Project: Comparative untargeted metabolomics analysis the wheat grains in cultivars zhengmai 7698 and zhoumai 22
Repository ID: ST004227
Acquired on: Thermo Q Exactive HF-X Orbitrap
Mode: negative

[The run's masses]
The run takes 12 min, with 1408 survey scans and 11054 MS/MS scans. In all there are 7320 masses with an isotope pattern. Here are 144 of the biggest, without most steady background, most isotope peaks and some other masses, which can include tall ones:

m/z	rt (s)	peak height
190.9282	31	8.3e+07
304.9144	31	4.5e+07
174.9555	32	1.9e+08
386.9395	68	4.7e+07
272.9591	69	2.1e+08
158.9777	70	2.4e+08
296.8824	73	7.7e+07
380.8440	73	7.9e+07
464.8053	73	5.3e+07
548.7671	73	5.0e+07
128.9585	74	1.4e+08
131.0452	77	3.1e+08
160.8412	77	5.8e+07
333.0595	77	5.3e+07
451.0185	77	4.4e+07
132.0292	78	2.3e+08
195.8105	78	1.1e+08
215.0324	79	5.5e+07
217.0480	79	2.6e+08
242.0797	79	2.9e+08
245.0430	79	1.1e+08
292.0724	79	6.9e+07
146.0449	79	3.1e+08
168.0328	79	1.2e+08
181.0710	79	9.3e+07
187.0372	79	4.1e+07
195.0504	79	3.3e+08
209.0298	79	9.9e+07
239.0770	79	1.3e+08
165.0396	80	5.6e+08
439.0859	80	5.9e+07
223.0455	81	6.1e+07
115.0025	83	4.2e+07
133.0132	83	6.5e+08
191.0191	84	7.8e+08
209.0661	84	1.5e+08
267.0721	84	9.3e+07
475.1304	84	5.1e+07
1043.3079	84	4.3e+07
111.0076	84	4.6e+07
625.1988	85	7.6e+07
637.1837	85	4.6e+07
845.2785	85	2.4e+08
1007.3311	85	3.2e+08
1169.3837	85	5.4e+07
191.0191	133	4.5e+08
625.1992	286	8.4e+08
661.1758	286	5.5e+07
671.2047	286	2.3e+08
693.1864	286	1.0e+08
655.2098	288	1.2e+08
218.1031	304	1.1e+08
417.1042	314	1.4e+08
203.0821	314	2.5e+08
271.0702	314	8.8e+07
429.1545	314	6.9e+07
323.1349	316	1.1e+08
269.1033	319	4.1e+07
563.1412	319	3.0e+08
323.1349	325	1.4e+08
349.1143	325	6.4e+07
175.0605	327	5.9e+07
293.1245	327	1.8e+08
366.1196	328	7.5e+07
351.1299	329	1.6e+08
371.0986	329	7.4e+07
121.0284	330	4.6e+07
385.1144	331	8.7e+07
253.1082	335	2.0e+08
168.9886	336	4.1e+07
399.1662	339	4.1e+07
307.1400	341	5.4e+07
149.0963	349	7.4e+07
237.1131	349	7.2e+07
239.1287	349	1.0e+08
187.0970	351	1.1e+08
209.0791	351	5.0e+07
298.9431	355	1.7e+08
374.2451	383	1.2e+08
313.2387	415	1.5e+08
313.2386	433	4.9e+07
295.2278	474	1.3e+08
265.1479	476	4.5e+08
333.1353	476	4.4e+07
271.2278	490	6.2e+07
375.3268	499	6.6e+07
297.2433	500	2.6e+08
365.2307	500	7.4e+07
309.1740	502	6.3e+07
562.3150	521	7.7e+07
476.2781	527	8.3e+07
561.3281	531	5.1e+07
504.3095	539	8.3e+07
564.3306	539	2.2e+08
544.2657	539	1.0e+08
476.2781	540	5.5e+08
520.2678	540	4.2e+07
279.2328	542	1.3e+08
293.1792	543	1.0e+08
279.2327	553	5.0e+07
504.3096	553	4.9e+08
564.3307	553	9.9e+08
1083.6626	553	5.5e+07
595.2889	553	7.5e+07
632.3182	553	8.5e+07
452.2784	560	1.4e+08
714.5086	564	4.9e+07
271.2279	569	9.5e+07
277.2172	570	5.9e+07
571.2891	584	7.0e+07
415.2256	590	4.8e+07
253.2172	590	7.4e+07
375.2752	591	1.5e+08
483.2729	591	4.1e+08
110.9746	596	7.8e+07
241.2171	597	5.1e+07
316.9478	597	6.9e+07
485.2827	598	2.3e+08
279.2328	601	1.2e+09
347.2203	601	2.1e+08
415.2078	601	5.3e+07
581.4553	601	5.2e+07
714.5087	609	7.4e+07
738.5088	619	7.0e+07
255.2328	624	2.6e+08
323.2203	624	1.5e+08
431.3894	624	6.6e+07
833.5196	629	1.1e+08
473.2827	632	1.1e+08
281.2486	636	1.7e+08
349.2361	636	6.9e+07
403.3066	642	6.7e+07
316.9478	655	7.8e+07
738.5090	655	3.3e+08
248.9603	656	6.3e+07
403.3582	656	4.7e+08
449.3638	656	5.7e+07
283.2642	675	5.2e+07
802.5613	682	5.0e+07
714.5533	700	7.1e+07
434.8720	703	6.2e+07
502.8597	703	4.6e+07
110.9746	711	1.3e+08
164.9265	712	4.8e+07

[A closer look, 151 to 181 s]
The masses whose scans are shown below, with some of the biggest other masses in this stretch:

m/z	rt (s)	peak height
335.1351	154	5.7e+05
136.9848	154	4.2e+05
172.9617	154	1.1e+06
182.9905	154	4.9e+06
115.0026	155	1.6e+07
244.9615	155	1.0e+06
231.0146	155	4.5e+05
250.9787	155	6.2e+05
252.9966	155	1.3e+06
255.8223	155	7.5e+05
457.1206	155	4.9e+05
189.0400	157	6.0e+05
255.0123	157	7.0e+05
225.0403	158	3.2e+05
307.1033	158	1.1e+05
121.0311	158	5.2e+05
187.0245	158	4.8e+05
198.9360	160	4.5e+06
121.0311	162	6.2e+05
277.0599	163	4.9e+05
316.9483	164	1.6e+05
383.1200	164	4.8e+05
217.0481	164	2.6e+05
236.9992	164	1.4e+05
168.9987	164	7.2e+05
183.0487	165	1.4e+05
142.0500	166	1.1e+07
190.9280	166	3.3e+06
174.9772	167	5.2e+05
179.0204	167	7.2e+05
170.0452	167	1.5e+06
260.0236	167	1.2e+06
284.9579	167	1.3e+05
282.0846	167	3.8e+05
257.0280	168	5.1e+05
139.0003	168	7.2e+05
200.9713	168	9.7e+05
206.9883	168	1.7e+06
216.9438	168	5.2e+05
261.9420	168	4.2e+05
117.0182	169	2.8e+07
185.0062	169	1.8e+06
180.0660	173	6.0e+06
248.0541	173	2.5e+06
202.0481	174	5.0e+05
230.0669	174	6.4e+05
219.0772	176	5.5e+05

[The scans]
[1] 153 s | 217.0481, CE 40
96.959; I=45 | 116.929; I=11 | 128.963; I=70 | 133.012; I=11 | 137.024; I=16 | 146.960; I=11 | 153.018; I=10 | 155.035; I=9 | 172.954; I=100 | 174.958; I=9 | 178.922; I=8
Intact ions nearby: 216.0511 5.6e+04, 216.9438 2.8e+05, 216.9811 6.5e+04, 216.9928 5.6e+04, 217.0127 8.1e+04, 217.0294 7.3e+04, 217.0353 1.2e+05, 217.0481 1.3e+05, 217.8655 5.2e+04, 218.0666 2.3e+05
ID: Best ion formula, uncertain: C6H14ClO6-. Another ion of the same compound would help confirm this. Much of the strong signal is not assigned to this ion. The spectrum may be mixed.

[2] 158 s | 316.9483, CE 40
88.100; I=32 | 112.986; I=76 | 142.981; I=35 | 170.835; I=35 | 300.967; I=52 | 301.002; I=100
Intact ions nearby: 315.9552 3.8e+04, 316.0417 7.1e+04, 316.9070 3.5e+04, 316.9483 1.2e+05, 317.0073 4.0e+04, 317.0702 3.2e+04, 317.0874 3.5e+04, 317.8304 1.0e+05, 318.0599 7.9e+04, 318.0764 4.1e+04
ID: Likely inorganic or metal-containing ion. Confidence 0.65. The spectrum may be mixed.

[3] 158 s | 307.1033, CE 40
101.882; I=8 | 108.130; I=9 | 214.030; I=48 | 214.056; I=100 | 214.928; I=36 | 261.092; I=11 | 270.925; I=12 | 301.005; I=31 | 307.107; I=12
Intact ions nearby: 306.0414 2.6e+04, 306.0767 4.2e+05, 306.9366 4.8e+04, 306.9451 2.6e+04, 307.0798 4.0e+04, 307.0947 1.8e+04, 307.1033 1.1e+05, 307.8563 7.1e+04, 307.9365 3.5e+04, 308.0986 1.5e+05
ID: Best ion formula, uncertain: C12H19O9-. Another ion of the same compound would help confirm this. Much of the strong signal is not assigned to this ion. The spectrum may be mixed.

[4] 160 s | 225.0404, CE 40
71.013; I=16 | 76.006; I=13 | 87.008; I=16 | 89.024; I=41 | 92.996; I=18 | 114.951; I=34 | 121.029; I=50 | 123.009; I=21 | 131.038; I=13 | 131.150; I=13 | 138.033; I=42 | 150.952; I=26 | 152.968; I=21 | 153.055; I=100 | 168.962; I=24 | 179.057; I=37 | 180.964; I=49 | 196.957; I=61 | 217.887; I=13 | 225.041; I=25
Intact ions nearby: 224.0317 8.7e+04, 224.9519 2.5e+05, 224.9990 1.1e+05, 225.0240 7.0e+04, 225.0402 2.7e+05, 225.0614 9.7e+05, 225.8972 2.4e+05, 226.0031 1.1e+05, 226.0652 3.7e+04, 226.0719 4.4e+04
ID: Best ion formula, uncertain: C10H9O6-. This spectrum alone may not be enough to confirm it. The spectrum may be mixed.

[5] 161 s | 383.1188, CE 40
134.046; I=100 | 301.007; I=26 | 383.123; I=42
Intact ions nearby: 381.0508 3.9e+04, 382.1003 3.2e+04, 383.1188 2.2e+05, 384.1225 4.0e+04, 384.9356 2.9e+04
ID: Best ion formula, uncertain: C14H23O12-. This scan alone may not settle the call. Much of the strong signal is not assigned to this ion.

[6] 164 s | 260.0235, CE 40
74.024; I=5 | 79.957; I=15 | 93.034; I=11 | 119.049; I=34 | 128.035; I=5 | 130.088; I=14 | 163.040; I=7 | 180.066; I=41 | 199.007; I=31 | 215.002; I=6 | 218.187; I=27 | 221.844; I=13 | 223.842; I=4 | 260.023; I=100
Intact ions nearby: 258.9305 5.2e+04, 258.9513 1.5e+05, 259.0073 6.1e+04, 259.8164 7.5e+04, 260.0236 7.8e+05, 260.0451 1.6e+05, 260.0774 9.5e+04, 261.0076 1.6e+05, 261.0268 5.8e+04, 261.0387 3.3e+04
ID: Tentatively tyrosine O-sulfate, NC(Cc1ccc(OS(=O)(=O)O)cc1)C(=O)O (C9H11NO6S, [M-H]-). Confidence 0.58. Class: Carboxylic acids and derivatives. This scan alone may not settle the call.
Annotated peaks: 74.024 C2H4NO2-; 93.034 C6H5O-; 119.049 C8H7O-; 128.035 C5H6NO3-; 180.066 C9H10NO3-; 260.023 C9H10NO6S- (precursor)
Candidates for C9H11NO6S [M-H]-, with the chance of each: tyrosine O-sulfate, NC(Cc1ccc(OS(=O)(=O)O)cc1)C(=O)O (0.58); something else (0.42)

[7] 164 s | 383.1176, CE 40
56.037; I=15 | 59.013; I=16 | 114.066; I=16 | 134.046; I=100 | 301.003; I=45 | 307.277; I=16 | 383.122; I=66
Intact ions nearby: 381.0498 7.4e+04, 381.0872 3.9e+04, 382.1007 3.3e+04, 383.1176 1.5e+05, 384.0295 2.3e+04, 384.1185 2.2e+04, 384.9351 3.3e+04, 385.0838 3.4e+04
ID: No annotation.

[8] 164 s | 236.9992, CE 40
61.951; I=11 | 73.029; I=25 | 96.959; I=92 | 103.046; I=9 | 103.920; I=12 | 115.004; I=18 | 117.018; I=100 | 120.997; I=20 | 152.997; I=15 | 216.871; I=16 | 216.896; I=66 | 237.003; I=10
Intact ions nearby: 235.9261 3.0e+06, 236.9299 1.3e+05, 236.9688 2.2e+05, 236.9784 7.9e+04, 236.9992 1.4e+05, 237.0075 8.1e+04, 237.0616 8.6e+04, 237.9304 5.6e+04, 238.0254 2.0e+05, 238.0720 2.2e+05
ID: Best ion formula, uncertain: C6H3F6O3-. This spectrum alone may not be enough to confirm it. Much of the strong signal is not assigned to this ion. The spectrum may be mixed.

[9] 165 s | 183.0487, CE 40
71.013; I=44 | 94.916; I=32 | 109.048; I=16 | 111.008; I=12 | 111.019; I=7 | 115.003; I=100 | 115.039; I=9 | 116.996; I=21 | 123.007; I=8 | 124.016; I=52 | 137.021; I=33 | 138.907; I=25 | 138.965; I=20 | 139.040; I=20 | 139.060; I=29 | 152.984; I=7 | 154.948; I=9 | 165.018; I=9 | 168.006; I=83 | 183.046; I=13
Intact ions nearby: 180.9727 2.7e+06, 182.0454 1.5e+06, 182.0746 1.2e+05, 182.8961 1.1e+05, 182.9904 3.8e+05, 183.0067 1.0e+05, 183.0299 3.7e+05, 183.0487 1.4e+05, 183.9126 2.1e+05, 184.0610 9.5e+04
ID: Unknown. The spectrum may be mixed.

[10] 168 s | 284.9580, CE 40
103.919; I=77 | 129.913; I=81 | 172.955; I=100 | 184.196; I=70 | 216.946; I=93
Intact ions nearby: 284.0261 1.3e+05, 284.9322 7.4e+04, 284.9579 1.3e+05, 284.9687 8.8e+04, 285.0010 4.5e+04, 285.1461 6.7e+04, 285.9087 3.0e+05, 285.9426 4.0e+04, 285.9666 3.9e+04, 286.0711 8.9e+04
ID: Likely inorganic or metal-containing ion. Confidence 0.65. The spectrum may be mixed.

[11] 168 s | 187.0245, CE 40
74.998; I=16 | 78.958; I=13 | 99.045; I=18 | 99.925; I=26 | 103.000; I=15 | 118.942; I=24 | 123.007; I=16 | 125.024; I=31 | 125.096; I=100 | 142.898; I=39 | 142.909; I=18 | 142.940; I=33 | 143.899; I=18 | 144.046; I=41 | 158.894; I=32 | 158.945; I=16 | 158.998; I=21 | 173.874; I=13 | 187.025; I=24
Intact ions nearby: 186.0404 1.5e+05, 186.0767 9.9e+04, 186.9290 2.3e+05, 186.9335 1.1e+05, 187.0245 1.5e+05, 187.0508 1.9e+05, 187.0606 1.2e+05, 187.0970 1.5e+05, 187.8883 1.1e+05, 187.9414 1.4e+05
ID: Unknown. The spectrum may be mixed.

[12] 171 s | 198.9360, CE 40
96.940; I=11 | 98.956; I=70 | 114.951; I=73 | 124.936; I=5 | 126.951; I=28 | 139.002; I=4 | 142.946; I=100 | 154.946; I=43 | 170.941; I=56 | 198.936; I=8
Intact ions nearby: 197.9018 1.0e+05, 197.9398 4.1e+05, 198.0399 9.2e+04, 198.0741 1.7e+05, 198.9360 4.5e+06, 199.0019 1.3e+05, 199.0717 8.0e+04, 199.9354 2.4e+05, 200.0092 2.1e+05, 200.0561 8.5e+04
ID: Likely inorganic or metal-containing ion. Confidence 0.80.

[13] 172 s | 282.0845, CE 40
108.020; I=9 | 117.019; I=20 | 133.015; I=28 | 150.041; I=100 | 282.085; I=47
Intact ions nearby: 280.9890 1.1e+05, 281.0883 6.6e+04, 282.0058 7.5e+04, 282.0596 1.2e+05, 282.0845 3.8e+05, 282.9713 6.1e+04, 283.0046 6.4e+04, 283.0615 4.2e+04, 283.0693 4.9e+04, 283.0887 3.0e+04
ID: Tentatively Guanosine, Nc1nc2c(ncn2C2OC(CO)C(O)C2O)c(=O)[nH]1 or a related isomer (C10H13N5O5, [M-H]-). Confidence 0.62. Class: Purine nucleosides.
Annotated peaks: 108.020 C4H2N3O-; 150.041 C5H4N5O-; 282.085 C10H12N5O5- (precursor)
Candidates for C10H13N5O5 [M-H]-, with the chance of each: Guanosine, Nc1nc2c(ncn2C2OC(CO)C(O)C2O)c(=O)[nH]1 (0.21); Crotonoside, Nc1nc(O)nc2c1ncn2C1OC(CO)C(O)C1O (0.03); something else (0.76)

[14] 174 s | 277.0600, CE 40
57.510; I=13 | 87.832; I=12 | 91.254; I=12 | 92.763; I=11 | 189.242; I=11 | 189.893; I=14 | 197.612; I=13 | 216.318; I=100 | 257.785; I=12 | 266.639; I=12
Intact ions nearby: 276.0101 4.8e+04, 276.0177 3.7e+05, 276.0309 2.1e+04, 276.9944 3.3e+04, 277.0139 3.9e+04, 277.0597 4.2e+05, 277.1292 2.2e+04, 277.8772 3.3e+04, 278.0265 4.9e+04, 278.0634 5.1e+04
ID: Best ion formula, uncertain: C10H14ClN2O5-. Much of the strong signal is not assigned to this ion.

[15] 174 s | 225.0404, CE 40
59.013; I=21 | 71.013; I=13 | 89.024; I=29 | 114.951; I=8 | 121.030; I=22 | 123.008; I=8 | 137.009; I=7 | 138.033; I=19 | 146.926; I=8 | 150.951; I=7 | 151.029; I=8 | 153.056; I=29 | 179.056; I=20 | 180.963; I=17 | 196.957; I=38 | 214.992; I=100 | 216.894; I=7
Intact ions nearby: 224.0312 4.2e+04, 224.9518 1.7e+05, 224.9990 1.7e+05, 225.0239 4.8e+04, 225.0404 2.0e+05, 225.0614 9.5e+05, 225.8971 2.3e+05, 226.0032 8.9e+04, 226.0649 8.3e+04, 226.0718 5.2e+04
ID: Best ion formula, uncertain: C10H9O6-. Another ion of the same compound would help confirm this. Much of the strong signal is not assigned to this ion. The spectrum may be mixed.

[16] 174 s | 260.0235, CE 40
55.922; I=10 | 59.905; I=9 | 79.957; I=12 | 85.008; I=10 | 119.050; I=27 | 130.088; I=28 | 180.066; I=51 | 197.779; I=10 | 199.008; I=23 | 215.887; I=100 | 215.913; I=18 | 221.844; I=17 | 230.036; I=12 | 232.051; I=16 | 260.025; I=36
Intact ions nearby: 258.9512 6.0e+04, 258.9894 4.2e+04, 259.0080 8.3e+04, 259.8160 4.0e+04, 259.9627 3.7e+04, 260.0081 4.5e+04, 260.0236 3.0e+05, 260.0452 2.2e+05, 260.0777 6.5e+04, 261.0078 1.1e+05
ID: Composition C9H10NO6S-; not identified further. This scan alone may not settle the call. The spectrum may be mixed.

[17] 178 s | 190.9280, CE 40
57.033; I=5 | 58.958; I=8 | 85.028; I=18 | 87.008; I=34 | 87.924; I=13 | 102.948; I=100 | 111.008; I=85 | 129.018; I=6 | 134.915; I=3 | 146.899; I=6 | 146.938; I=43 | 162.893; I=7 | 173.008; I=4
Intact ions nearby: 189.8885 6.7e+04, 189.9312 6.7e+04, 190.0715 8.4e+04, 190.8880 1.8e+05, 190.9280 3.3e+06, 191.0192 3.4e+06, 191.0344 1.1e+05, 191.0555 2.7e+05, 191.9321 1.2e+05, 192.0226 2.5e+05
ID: Likely inorganic or metal-containing ion. Confidence 0.80. The spectrum may be mixed.

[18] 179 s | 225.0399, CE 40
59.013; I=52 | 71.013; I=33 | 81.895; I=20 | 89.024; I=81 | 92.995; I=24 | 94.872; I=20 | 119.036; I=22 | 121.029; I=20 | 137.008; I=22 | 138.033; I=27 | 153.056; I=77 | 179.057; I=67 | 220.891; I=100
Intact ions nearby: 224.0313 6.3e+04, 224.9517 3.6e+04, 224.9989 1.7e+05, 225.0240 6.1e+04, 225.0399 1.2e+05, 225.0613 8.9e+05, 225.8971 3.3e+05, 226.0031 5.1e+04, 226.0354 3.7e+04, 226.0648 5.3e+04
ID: Best ion formula, uncertain: C10H9O6-. This scan alone may not settle the call. The spectrum may be mixed.

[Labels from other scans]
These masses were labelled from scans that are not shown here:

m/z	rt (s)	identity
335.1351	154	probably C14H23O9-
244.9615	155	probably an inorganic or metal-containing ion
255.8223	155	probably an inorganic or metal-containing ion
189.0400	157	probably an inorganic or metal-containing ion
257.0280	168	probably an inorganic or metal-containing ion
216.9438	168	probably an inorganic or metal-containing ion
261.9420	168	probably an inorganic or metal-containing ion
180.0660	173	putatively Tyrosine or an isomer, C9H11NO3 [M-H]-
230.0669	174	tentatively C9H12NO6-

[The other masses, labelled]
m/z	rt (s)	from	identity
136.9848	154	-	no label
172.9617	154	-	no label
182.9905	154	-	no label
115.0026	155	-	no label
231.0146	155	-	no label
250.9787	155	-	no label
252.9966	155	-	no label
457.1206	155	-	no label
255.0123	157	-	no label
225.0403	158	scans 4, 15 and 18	tentatively C10H9O6- (the spectrum may be mixed)
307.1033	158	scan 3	tentatively C12H19O9- (the spectrum may be mixed)
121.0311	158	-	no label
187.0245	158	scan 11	no label
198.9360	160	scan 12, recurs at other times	probably an inorganic or metal-containing ion (perhaps background, or a peak's tail)
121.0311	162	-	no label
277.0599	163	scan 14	tentatively C10H14ClN2O5- (the spectrum may be mixed)
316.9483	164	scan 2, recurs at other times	probably an inorganic or metal-containing ion (perhaps background, or a peak's tail)
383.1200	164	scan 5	tentatively C14H23O12- (the spectrum may be mixed)
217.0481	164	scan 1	tentatively C6H14ClO6- (the spectrum may be mixed)
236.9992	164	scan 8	tentatively C6H3F6O3- (the spectrum may be mixed)
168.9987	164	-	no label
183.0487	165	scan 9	no label
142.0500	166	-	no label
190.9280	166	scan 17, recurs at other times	probably an inorganic or metal-containing ion (perhaps background, or a peak's tail)
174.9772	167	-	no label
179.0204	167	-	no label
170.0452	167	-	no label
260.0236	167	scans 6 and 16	tentatively tyrosine O-sulfate, C9H11NO6S [M-H]-
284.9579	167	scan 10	probably an inorganic or metal-containing ion
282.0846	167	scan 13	tentatively Guanosine or an isomer, C10H13N5O5 [M-H]-
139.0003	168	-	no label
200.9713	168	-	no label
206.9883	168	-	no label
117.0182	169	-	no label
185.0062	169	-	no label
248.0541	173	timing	probably [M-H+HCOONa]- of the molecule that gives 180.0660 (putatively Tyrosine or an isomer)
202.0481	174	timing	probably [M+Na-2H]- of the molecule that gives 180.0660 (putatively Tyrosine or an isomer)
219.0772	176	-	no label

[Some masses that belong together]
- At 173 s, 3 masses probably come from one molecule, putatively Tyrosine or an isomer (C9H11NO3): 180.0660 [M-H]-, 202.0481 [M+Na-2H]- and 248.0541 [M-H+HCOONa]-.